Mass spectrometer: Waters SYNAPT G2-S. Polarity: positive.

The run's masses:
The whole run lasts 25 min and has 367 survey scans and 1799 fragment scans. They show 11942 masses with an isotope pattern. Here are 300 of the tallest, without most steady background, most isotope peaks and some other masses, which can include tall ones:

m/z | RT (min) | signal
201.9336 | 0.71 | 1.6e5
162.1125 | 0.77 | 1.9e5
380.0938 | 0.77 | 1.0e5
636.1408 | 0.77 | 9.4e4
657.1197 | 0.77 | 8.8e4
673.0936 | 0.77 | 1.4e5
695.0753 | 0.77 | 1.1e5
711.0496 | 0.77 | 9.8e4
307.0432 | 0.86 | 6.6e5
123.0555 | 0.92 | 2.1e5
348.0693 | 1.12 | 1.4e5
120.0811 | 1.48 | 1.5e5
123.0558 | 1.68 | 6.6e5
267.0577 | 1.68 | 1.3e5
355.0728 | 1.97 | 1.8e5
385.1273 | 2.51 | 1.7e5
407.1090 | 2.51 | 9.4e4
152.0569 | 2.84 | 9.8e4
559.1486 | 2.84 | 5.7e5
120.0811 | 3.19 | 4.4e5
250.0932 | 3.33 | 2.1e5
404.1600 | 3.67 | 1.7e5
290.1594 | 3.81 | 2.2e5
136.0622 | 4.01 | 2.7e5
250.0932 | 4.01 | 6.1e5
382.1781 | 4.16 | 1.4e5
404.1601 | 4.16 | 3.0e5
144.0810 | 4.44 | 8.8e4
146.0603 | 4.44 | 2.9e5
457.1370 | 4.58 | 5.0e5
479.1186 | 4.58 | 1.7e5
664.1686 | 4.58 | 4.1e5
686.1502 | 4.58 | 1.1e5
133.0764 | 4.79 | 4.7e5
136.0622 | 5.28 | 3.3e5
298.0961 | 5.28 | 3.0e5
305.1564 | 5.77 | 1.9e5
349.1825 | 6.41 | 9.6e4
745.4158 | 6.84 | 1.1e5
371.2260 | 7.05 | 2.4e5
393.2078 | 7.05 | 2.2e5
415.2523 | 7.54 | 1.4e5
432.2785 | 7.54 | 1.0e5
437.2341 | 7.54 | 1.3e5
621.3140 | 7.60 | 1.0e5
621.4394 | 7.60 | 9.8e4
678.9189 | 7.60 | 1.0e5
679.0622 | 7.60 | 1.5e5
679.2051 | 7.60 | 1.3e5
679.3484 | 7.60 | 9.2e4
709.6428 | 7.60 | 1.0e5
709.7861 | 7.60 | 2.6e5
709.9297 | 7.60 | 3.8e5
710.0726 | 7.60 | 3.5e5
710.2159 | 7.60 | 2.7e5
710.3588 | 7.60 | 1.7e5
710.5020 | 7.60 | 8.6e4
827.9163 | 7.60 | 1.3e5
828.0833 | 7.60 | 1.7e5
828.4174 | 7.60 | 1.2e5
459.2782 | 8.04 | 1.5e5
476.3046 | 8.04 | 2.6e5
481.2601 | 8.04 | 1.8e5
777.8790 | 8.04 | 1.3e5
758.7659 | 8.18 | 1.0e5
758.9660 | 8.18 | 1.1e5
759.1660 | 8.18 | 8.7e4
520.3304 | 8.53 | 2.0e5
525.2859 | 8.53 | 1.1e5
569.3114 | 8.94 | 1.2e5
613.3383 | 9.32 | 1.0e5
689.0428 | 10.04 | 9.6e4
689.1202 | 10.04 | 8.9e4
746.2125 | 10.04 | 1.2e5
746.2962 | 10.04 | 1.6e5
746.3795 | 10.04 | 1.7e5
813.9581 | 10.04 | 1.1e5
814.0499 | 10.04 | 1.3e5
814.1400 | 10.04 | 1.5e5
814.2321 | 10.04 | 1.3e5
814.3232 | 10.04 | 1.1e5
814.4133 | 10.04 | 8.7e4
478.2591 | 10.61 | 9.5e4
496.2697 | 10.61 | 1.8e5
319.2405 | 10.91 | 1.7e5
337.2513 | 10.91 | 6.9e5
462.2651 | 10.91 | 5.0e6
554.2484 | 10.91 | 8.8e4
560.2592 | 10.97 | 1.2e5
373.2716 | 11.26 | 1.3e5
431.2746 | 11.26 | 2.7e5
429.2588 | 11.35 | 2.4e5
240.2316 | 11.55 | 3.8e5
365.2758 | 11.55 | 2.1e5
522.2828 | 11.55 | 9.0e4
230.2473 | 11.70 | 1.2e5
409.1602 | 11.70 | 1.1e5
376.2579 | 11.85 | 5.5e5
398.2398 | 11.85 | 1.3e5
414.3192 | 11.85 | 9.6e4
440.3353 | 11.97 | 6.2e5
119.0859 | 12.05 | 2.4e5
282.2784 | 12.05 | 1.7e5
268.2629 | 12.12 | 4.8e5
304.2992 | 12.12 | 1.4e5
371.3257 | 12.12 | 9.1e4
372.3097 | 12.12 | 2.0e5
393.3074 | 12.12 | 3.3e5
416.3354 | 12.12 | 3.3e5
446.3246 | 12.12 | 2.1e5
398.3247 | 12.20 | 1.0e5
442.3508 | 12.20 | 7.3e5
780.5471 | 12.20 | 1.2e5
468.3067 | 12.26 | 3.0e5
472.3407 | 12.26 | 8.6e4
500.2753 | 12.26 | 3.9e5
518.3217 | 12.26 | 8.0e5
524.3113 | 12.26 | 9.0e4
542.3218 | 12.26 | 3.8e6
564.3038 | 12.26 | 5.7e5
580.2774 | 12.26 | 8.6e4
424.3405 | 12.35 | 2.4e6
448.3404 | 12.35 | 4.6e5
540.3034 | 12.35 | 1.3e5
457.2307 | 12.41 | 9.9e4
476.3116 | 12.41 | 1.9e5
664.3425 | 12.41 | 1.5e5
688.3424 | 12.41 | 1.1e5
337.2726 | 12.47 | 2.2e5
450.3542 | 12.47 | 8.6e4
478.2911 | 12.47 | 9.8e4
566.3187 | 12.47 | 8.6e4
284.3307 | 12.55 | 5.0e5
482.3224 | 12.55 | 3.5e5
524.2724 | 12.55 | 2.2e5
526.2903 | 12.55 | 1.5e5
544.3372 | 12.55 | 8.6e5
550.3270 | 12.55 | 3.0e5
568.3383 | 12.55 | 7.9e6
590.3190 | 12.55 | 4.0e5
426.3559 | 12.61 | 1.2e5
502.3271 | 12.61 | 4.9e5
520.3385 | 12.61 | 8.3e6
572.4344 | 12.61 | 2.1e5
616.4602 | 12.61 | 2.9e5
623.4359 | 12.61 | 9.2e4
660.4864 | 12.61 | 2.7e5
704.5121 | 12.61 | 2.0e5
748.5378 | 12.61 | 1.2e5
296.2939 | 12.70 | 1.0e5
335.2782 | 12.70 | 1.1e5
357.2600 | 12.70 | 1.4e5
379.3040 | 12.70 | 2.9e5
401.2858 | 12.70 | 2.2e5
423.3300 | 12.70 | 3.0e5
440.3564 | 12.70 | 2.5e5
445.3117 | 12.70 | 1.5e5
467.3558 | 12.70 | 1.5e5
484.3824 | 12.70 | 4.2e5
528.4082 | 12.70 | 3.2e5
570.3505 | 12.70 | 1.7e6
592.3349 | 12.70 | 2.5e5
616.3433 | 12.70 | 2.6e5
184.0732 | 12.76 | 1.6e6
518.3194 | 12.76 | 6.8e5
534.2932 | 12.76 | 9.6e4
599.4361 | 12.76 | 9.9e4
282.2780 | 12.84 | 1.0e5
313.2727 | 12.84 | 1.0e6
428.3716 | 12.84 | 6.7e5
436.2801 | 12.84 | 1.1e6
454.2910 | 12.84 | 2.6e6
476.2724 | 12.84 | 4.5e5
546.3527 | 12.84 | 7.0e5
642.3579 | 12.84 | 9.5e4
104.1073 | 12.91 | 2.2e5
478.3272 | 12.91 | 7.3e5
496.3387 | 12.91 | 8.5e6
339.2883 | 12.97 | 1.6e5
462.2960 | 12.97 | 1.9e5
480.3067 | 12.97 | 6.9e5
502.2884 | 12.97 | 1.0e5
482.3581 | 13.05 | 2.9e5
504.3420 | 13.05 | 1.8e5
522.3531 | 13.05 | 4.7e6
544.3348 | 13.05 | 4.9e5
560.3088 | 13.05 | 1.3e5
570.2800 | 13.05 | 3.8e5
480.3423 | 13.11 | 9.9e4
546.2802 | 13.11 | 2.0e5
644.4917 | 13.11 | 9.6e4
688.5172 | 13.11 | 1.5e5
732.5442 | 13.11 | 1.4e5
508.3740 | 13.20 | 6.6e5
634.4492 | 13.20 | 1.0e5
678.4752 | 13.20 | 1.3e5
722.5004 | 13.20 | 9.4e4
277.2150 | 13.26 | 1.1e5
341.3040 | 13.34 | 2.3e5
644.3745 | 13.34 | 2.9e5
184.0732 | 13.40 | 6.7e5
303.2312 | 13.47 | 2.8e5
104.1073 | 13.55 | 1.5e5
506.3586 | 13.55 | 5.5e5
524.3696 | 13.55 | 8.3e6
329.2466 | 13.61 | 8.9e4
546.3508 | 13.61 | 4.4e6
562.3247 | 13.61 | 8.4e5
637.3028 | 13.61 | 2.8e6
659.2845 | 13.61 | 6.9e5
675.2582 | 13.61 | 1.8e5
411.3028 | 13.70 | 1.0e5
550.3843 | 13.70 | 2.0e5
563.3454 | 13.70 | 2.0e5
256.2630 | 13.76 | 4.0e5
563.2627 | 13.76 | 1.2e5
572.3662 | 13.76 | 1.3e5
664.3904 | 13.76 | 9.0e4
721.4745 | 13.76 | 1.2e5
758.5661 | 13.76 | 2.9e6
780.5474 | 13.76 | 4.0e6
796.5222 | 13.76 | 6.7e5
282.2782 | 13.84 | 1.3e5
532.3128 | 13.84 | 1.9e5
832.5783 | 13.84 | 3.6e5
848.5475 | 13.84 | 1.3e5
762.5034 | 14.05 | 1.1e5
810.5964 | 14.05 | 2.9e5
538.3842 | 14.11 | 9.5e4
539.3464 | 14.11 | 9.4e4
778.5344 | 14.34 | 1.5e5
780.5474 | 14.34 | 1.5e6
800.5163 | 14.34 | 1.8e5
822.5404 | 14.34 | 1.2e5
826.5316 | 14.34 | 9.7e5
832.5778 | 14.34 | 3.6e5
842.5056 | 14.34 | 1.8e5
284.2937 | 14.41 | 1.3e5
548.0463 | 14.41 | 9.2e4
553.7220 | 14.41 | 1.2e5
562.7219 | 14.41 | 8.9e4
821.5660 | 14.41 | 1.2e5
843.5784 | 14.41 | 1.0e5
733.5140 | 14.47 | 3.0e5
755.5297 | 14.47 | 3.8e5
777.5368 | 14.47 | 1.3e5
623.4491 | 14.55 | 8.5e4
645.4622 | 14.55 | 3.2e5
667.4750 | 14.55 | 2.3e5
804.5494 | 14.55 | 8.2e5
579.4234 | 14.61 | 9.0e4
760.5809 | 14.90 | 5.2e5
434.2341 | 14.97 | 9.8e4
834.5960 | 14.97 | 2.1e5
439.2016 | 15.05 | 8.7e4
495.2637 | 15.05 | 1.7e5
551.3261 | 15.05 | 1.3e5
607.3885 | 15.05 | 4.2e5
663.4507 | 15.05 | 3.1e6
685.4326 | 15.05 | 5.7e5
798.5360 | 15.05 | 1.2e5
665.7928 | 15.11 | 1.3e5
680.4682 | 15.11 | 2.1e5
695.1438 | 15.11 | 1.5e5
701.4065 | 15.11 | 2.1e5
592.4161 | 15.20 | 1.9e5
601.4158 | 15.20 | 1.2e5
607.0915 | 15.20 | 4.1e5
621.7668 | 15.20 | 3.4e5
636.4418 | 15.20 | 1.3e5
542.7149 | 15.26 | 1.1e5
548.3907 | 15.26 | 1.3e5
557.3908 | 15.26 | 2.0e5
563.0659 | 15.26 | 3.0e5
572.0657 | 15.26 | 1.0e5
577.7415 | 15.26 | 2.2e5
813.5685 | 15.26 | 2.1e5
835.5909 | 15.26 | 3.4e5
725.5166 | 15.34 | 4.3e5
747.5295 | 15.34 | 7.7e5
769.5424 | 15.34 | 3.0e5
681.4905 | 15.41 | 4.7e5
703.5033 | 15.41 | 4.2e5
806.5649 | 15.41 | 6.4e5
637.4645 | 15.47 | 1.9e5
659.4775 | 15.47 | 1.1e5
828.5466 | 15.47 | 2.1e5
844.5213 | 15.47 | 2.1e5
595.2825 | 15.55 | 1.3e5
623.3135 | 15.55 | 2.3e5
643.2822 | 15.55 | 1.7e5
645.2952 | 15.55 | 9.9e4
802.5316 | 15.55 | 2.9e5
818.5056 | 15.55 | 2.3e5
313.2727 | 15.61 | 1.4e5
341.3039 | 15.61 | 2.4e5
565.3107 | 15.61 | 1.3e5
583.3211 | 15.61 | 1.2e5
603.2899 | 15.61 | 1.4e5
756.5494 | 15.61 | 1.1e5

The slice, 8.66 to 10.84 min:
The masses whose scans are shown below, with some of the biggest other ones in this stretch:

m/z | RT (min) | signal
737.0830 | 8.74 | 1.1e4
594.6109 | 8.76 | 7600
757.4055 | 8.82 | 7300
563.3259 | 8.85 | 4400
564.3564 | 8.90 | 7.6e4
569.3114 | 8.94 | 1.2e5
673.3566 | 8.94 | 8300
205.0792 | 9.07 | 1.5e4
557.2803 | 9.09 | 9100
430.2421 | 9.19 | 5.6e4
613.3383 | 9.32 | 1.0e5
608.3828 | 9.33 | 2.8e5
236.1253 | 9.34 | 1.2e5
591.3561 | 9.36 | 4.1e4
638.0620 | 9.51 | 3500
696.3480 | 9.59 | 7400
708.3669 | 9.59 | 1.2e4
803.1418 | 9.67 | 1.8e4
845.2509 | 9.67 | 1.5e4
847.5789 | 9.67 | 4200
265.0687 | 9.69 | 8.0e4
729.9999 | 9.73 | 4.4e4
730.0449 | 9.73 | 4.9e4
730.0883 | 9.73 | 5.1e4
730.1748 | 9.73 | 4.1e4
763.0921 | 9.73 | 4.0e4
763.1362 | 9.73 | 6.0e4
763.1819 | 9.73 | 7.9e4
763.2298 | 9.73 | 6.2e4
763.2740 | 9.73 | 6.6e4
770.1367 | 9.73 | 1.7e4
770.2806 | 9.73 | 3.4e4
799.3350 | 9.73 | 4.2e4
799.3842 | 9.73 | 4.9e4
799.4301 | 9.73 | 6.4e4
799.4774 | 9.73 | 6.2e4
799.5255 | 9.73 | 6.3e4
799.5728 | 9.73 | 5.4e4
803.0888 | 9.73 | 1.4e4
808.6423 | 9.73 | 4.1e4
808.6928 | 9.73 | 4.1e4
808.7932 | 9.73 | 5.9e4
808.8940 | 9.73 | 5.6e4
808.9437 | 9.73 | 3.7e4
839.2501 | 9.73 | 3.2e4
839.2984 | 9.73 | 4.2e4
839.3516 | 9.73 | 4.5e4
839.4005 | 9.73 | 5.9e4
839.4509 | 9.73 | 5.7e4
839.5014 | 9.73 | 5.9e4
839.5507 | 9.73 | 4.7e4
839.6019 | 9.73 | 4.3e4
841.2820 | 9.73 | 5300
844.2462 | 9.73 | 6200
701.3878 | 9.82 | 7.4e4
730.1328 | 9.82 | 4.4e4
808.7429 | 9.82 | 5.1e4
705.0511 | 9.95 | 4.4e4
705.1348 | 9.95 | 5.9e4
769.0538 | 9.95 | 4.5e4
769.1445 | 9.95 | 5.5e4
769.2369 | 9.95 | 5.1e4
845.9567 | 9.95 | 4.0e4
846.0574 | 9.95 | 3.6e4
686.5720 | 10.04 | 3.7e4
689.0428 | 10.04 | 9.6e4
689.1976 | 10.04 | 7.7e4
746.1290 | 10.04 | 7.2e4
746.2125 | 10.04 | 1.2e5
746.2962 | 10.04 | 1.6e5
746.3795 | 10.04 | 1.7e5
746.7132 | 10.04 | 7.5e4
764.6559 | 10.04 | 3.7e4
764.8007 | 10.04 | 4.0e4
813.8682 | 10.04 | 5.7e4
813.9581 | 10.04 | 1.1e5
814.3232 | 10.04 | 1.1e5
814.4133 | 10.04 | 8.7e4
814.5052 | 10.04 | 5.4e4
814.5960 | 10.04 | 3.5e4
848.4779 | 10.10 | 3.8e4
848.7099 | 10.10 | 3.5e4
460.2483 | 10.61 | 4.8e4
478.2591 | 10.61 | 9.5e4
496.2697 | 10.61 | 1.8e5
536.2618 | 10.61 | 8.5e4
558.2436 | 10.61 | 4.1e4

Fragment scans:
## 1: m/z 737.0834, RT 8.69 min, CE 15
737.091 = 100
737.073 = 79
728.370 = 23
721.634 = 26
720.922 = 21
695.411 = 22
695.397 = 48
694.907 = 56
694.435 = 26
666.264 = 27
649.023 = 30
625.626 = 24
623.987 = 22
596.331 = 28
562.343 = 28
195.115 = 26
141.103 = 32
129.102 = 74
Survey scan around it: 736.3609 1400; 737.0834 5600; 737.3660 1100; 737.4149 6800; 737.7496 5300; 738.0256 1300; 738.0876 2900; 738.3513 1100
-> No confident match or formula. The spectrum may be mixed.

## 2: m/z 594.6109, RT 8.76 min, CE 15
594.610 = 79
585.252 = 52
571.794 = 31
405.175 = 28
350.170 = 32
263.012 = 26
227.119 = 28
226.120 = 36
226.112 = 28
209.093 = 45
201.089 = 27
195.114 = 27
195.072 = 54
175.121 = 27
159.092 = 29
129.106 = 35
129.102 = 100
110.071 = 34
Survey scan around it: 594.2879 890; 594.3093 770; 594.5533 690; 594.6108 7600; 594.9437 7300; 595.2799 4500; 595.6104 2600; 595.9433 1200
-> Low-mass fragments fit 159.092 C10H11N2+. Often a marker: 159.092 (tryptophan immonium); isomers are possible. The spectrum may be mixed.

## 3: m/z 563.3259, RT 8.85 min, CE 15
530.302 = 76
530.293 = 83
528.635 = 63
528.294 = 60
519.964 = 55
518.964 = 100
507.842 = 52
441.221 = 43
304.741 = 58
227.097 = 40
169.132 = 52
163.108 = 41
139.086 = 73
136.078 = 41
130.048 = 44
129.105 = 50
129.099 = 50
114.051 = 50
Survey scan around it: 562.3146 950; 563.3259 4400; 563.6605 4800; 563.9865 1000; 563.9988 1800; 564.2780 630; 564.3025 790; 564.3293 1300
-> Ion formula probably C24H51O14+. A better scan would help confirm this. Much of the strong signal is not assigned to this ion. The spectrum may be mixed.

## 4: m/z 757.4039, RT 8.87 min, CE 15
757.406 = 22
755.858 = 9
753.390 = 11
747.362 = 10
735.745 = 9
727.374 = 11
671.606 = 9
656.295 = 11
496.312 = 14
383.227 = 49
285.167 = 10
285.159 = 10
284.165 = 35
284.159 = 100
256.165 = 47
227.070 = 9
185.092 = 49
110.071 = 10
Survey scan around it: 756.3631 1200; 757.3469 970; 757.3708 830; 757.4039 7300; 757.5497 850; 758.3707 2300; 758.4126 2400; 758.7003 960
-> Likely siloxane background ion. A better scan would help confirm this. The spectrum may be mixed.

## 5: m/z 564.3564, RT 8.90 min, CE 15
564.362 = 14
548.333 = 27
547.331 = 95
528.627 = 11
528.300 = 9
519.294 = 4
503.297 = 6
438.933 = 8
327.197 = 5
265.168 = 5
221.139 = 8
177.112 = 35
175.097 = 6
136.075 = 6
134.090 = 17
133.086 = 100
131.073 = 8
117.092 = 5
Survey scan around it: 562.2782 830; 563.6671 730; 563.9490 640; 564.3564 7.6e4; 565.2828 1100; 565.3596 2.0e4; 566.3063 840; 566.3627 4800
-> [M+NH4]+ of C24H50O13, probably dodecaethylene glycol, OCCOCCOCCOCCOCCOCCOCCOCCOCCOCCOCCOCCO. Likely class: Organooxygen compounds.
Peaks:
- 117.092 C6H13O2+
- 133.086 C6H13O3+ (piece *CCOCCOCCO)
- 175.097 C8H15O4+
- 177.112 C8H17O4+ (piece *CCOCCOCCOCCO)
- 221.139 C10H21O5+ (piece *CCOCCOCCOCCOCCO)
- 547.331 C24H51O13+ (loss of NH3)
- 564.362 C24H54NO13+ precursor
Structure candidates for C24H50O13 [M+NH4]+, most likely first:
- dodecaethylene glycol, OCCOCCOCCOCCOCCOCCOCCOCCOCCOCCOCCOCCO: 0.79
- not listed: 0.21

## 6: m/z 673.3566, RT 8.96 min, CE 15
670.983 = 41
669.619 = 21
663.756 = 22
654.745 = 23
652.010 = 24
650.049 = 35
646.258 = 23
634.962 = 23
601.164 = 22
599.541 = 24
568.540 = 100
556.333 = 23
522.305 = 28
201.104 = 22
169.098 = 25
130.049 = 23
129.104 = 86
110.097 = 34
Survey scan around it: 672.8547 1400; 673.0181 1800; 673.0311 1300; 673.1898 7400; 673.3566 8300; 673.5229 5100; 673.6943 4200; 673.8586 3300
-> Low-mass fragments fit 110.097 C7H12N+. The spectrum may be mixed.

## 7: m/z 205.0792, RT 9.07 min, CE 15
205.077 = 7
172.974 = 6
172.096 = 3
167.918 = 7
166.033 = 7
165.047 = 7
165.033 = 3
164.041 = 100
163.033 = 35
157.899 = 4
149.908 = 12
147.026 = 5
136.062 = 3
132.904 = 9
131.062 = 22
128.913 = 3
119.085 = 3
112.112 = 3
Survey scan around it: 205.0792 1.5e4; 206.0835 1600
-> C11H13N2S+; most likely C11H12N2S as [M+H]+. No structure assigned. A better scan would help confirm this.
Peaks:
- 147.026 C9H7S+ (loss of C2H6N2)
- 163.033 C8H7N2S+ (loss of C3H6)
- 164.041 C8H8N2S+•
Structure candidates for C11H12N2S [M+H]+, most likely first:
- 6-methyl-2-prop-2-enylsulfanyl-1H-benzimidazole, C=CCSc1nc2ccc(C)cc2[nH]1: 0.34
- 4-methyl-2-prop-2-enylsulfanyl-1H-benzimidazole, C=CCSc1nc2c(C)cccc2[nH]1: 0.04
- not listed: 0.62

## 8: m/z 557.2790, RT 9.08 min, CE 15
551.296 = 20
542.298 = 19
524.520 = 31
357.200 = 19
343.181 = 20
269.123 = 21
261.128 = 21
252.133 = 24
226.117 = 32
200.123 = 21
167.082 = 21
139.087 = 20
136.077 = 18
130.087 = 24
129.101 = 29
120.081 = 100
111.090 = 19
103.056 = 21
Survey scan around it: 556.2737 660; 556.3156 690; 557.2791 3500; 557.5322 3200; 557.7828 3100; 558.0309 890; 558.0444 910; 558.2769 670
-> Low-mass fragments fit 136.077 C8H10NO+, 130.087 C6H12NO2+, 120.081 C8H10N+. Often a marker: 136.077 (tyrosine immonium), 120.081 (phenylalanine immonium); isomers are possible. The spectrum may be mixed.

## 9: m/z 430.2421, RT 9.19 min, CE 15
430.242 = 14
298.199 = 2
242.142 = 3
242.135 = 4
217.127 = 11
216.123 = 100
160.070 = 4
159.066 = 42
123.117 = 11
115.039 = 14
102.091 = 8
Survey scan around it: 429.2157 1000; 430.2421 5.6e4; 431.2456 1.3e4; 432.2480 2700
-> Tentatively COC(=O)CCC(=O)OCCN1C(C)(C)CC(OC(=O)CCC(=O)OC)CC1(C)C or a related isomer (C21H35NO8, [M+H]+). Likely class: Carboxylic acids and derivatives.
Peaks:
- 102.091 C5H12NO+
- 115.039 C5H7O3+
- 123.117 C9H15+
- 159.066 C7H11O4+
- 216.123 C10H18NO4+
- 430.242 C21H36NO8+ precursor
Structure candidates for C21H35NO8 [M+H]+, most likely first:
- COC(=O)CCC(=O)OCCN1C(C)(C)CC(OC(=O)CCC(=O)OC)CC1(C)C: 0.46
- not listed: 0.54

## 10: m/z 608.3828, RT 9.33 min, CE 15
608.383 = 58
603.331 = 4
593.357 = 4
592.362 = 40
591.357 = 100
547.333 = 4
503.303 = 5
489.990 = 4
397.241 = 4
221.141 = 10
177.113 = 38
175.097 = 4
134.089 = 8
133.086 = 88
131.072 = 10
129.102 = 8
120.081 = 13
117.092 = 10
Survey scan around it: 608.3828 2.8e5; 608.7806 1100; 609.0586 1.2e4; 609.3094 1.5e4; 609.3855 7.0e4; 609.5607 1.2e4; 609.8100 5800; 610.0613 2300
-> [M+NH4]+ of C26H54O14; best candidate, uncertain: HO-PEG13-OH, OCCOCCOCCOCCOCCOCCOCCOCCOCCOCCOCCOCCOCCO.
Peaks:
- 117.092 C6H13O2+
- 131.072 C6H11O3+
- 133.086 C6H13O3+
- 175.097 C8H15O4+
- 177.113 C8H17O4+
- 221.141 C13H19NO2+•
- 547.333 C24H51O13+ (loss of C2H7NO)
- 591.357 C26H55O14+ (loss of NH3)
- 608.383 C26H58NO14+ precursor
Structure candidates for C26H54O14 [M+NH4]+, most likely first:
- HO-PEG13-OH, OCCOCCOCCOCCOCCOCCOCCOCCOCCOCCOCCOCCOCCO: 0.70
- not listed: 0.30

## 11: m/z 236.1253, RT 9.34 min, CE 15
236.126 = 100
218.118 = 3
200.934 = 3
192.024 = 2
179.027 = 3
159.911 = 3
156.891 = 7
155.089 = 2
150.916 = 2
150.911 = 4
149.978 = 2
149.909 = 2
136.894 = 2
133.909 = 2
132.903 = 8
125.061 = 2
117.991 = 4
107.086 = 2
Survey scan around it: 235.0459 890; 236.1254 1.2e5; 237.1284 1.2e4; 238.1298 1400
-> Low-mass fragments fit 125.061 C7H9O2+, 107.086 C8H11+.

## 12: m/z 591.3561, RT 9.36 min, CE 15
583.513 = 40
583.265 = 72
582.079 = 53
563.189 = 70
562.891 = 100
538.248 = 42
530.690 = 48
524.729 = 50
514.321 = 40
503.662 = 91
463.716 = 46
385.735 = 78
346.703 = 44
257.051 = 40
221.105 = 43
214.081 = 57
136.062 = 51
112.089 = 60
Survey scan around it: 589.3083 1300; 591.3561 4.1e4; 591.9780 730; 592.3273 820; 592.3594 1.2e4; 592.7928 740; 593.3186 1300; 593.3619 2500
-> Ion formula probably C26H55O14+. Another ion of the same compound would help confirm this. Much of the strong signal is not assigned to this ion.

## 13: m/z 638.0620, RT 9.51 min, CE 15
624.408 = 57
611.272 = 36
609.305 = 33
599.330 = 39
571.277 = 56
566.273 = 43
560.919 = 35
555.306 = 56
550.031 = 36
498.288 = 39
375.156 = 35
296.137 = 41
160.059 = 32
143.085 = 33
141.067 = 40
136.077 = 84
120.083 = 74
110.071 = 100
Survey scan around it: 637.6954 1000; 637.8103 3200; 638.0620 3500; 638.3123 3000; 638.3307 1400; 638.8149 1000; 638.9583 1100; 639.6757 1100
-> Low-mass fragments fit 136.077 C8H10NO+, 110.071 C5H8N3+. Often a marker: 136.077 (tyrosine immonium), 110.071 (histidine immonium); isomers are possible. The spectrum may be mixed.

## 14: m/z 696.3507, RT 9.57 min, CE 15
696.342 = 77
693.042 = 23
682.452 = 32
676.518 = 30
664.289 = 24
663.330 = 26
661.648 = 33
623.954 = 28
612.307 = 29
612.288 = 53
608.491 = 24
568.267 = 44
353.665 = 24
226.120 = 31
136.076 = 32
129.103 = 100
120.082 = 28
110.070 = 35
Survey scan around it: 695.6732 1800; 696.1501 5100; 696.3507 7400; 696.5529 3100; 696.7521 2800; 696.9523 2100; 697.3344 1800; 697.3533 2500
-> Low-mass fragments fit 129.103 C6H13N2O+. The spectrum may be mixed.

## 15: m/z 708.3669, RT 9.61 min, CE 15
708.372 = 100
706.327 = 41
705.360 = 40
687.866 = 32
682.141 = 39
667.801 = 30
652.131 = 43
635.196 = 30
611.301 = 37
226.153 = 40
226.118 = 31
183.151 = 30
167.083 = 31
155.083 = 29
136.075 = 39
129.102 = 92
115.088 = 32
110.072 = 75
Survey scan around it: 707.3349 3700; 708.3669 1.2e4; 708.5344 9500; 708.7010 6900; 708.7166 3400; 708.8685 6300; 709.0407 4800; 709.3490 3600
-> Low-mass fragments fit 115.088 C5H11N2O+. The spectrum may be mixed.

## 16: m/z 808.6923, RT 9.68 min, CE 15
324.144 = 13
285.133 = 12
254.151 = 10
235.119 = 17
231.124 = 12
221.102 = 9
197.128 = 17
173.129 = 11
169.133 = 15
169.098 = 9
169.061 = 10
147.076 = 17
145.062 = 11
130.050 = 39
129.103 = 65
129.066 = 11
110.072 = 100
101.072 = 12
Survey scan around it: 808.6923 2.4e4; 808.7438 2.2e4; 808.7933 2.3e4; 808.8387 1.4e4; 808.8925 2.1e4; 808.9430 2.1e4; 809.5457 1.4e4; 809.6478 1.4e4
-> Low-mass fragments fit 169.061 C7H9N2O3+, 147.076 C5H11N2O3+, 130.050 C5H8NO3+, 101.072 C4H9N2O+. The spectrum may be mixed.

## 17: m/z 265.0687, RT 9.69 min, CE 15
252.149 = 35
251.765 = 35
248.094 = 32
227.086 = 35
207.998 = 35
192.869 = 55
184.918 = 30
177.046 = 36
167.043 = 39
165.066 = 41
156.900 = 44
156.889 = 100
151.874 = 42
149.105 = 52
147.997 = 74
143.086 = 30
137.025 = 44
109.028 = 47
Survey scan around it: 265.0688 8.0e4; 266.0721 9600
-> Composition C12H10N4NaO2+; not identified further. Another ion of the same compound would help confirm this. Much of the strong signal is not assigned to this ion.

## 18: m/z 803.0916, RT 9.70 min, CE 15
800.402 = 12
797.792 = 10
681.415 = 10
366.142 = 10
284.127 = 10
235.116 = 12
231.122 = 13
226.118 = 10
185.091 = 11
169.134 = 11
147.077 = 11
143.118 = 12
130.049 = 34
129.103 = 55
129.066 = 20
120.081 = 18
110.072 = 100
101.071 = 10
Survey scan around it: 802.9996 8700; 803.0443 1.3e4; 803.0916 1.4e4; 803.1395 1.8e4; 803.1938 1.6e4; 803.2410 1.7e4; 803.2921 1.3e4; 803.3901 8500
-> Low-mass fragments fit 120.081 C8H10N+, 101.071 C4H9N2O+. Often a marker: 120.081 (phenylalanine immonium); isomers are possible. The spectrum may be mixed.

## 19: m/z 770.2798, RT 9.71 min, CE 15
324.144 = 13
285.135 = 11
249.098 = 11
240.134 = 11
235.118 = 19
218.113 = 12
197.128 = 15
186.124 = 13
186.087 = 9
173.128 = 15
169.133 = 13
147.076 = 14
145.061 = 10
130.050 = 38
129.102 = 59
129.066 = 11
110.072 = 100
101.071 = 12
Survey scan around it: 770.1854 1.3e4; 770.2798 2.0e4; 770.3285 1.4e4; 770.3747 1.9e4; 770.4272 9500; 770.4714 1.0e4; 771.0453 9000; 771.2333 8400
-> Low-mass fragments fit 147.076 C5H11N2O3+, 145.061 C5H9N2O3+, 130.050 C5H8NO3+, 101.071 C4H9N2O+. The spectrum may be mixed.

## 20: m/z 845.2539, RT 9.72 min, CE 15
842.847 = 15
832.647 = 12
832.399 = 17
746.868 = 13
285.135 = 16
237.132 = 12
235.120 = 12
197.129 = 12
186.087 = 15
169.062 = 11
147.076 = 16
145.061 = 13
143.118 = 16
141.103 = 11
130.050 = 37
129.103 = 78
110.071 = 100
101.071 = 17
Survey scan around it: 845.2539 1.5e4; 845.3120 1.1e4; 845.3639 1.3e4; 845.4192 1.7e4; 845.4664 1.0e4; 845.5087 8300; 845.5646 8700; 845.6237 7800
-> Low-mass fragments fit 147.076 C5H11N2O3+, 130.050 C5H8NO3+, 101.071 C4H9N2O+. The spectrum may be mixed.

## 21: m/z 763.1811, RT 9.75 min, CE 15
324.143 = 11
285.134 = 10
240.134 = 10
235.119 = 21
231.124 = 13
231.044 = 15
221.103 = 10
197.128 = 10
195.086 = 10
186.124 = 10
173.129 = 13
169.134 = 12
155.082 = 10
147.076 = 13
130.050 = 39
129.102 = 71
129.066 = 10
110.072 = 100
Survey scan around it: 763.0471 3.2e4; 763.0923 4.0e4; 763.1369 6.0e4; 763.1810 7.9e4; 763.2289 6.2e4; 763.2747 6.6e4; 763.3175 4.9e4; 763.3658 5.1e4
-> Low-mass fragments fit 147.076 C5H11N2O3+, 130.050 C5H8NO3+. The spectrum may be mixed.

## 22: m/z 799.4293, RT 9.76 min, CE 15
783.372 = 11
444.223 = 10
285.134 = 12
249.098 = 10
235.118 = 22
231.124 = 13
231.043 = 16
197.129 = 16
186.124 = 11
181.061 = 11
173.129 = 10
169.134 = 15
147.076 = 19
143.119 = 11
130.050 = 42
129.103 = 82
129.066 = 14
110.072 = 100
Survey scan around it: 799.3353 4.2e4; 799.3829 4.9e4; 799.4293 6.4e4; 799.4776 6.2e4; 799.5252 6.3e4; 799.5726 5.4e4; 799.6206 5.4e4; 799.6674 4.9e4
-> Low-mass fragments fit 147.076 C5H11N2O3+, 143.119 C7H15N2O+, 130.050 C5H8NO3+. The spectrum may be mixed.

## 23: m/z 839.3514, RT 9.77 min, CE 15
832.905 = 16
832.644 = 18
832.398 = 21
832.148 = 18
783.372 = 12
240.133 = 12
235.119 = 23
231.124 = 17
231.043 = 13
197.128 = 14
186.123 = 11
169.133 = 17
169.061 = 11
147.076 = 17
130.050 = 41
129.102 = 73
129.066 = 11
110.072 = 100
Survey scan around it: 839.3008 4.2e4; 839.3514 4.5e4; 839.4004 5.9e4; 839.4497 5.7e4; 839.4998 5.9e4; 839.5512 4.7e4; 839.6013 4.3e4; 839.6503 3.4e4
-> Low-mass fragments fit 147.076 C5H11N2O3+, 130.050 C5H8NO3+, 129.066 C5H9N2O2+. The spectrum may be mixed.

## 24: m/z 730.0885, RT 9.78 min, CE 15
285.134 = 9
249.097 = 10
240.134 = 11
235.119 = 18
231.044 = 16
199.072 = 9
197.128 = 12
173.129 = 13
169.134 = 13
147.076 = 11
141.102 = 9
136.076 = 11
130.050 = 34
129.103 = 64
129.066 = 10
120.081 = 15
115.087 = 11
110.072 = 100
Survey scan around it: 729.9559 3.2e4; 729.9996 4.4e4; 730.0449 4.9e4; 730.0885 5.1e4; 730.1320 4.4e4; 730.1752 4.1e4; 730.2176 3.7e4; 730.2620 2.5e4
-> Low-mass fragments fit 147.076 C5H11N2O3+, 130.050 C5H8NO3+, 120.081 C8H10N+, 115.087 C5H11N2O+. The spectrum may be mixed.

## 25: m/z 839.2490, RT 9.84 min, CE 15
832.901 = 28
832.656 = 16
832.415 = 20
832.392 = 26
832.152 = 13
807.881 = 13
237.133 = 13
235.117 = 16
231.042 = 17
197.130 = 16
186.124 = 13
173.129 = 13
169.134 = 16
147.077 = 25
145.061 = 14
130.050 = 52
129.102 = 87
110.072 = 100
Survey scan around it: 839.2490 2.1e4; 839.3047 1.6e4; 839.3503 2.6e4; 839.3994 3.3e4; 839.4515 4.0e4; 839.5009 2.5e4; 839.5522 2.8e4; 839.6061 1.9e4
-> Low-mass fragments fit 130.050 C5H8NO3+. The spectrum may be mixed.

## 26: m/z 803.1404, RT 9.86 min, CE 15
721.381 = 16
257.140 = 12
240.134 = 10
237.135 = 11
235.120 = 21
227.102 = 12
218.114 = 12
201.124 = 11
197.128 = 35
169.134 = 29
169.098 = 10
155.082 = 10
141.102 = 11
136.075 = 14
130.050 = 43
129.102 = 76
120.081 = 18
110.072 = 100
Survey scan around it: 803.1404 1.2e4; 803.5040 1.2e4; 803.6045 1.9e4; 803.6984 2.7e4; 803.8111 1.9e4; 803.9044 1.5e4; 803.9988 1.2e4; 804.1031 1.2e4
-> Low-mass fragments fit 130.050 C5H8NO3+, 120.081 C8H10N+. Often a marker: 120.081 (phenylalanine immonium); isomers are possible. The spectrum may be mixed.

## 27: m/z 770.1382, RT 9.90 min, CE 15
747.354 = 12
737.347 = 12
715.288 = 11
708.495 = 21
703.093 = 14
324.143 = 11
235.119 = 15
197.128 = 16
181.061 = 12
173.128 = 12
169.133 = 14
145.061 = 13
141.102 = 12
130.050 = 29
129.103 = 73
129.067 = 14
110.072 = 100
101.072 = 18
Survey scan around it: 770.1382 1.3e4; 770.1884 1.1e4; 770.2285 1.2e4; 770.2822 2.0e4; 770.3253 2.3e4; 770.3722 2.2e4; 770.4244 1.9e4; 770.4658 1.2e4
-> Likely multiply charged ion. Another ion of the same compound would help confirm this. The spectrum may be mixed.

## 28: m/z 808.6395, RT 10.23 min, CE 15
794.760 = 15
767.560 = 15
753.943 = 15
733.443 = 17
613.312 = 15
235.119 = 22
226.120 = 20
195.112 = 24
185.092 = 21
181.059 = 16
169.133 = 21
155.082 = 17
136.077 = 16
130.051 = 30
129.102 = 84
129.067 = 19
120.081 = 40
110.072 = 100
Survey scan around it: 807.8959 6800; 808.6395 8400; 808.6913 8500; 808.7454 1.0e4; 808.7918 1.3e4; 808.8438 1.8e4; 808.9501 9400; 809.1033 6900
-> Low-mass fragments fit 136.077 C8H10NO+, 130.051 C5H8NO3+, 120.081 C8H10N+. Often a marker: 136.077 (tyrosine immonium), 120.081 (phenylalanine immonium); isomers are possible. The spectrum may be mixed.

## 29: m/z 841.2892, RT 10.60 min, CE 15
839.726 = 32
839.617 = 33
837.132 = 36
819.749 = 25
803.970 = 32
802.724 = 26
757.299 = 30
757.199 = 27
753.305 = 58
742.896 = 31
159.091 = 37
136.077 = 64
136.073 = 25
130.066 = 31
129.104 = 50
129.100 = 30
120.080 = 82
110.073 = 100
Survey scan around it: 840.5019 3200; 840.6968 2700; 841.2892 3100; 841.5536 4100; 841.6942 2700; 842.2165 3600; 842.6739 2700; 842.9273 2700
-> Low-mass fragments fit 136.077 C8H10NO+, 130.066 C9H8N+. Often a marker: 136.077 (tyrosine immonium), 130.066 (indole methylene); isomers are possible. The spectrum may be mixed.

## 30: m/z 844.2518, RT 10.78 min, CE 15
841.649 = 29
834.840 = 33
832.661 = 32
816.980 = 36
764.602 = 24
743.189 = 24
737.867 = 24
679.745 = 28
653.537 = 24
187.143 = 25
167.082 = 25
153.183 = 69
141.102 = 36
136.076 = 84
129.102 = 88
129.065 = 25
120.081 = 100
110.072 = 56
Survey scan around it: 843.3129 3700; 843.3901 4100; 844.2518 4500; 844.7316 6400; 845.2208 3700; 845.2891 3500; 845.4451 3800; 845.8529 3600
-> Low-mass fragments fit 120.081 C8H10N+. Often a marker: 120.081 (phenylalanine immonium); isomers are possible. The spectrum may be mixed.

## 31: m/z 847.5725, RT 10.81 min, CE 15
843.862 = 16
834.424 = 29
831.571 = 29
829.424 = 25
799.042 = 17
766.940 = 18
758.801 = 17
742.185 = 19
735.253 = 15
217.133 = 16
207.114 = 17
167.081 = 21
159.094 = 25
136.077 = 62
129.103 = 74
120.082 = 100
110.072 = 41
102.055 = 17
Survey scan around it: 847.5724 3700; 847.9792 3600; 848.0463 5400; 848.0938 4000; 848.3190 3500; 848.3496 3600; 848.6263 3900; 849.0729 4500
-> Low-mass fragments fit 136.077 C8H10NO+, 129.103 C6H13N2O+, 120.082 C8H10N+, 102.055 C4H8NO2+. Often a marker: 136.077 (tyrosine immonium), 120.082 (phenylalanine immonium); isomers are possible. The spectrum may be mixed.

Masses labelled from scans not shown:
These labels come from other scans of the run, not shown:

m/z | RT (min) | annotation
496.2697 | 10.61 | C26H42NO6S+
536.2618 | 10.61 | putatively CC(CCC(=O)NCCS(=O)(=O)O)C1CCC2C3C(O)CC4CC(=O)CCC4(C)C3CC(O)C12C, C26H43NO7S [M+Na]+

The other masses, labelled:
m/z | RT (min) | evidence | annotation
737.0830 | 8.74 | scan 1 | no label
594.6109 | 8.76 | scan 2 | no label
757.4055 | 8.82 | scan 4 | probably a siloxane background ion
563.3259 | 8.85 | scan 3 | tentatively C24H51O14+ (the spectrum may be mixed)
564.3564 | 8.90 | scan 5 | likely dodecaethylene glycol, C24H50O13 [M+NH4]+, usually a lab contaminant
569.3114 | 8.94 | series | probably a PEG-type polymer or detergent, in a series with steps of C2H4O
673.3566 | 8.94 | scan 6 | no label
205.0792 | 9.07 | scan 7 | probably C11H12N2S [M+H]+
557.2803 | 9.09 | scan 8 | no label
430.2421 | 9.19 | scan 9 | tentatively COC(=O)CCC(=O)OCCN1C(C)(C)CC(OC(=O)CCC(=O)OC)CC1(C)C or an isomer, C21H35NO8 [M+H]+, usually a lab contaminant
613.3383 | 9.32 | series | probably a PEG-type polymer or detergent, in a series with steps of C2H4O
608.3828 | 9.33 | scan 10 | tentatively HO-PEG13-OH, C26H54O14 [M+NH4]+, usually a lab contaminant
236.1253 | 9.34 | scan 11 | no label
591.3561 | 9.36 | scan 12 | tentatively C26H55O14+ (the spectrum may be mixed)
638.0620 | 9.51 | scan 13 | no label
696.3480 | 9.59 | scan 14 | no label
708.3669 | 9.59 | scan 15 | no label
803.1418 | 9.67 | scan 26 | no label
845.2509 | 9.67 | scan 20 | no label
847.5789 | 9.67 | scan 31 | no label
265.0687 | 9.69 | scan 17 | probably C12H10N4NaO2+ (the spectrum may be mixed)
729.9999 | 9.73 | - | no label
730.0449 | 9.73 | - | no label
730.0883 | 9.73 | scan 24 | no label
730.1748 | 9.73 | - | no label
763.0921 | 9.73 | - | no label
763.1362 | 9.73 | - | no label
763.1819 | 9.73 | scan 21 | no label
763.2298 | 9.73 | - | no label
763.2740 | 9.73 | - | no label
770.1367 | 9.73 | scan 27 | probably a multiply charged ion
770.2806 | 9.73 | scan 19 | no label
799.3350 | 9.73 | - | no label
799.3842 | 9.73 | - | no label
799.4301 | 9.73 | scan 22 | no label
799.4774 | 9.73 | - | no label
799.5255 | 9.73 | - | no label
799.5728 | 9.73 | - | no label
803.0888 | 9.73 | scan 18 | no label
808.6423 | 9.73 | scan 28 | no label
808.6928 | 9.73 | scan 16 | no label
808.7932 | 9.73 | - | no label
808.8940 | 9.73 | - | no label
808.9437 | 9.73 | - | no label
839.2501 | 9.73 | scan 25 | no label
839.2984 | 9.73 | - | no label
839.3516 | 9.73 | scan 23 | no label
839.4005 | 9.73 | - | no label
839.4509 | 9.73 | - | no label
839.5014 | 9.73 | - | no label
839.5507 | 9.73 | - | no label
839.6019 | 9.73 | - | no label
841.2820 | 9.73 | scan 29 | no label
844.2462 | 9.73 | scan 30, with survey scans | probably an isotope peak of 843.2409
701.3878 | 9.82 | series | probably a PEG-type polymer or detergent, in a series with steps of C2H4O
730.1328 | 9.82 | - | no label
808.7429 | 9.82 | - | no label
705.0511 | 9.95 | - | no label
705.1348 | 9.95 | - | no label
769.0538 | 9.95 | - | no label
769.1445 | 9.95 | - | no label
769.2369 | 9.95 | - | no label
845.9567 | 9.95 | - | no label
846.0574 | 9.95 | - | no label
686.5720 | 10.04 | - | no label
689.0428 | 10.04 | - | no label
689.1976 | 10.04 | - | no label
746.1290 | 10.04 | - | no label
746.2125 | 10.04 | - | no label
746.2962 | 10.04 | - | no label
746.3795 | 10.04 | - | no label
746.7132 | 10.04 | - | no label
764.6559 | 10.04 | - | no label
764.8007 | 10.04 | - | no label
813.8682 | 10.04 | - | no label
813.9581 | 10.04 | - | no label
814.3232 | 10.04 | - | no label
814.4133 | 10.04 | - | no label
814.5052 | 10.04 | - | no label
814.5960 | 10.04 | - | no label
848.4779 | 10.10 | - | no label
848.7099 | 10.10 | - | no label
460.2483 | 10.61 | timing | probably [M+H-2H2O]+ of the molecule that gives 496.2697 (C26H41NO6S)
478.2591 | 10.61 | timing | probably [M+H-H2O]+ of the molecule that gives 496.2697 (C26H41NO6S)
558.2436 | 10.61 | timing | probably [M+2Na-H]+ of the molecule that gives 536.2618 (C26H43NO7S)

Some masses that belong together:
- At 10.61 min, 2 masses probably come from one molecule, putatively CC(CCC(=O)NCCS(=O)(=O)O)C1CCC2C3C(O)CC4CC(=O)CCC4(C)C3CC(O)C12C (C26H43NO7S): 536.2618 [M+Na]+ and 558.2436 [M+2Na-H]+.
- At 10.61 min, 3 masses probably come from one molecule, C26H41NO6S: 496.2697 [M+H]+, 478.2591 [M+H-H2O]+ and 460.2483 [M+H-2H2O]+.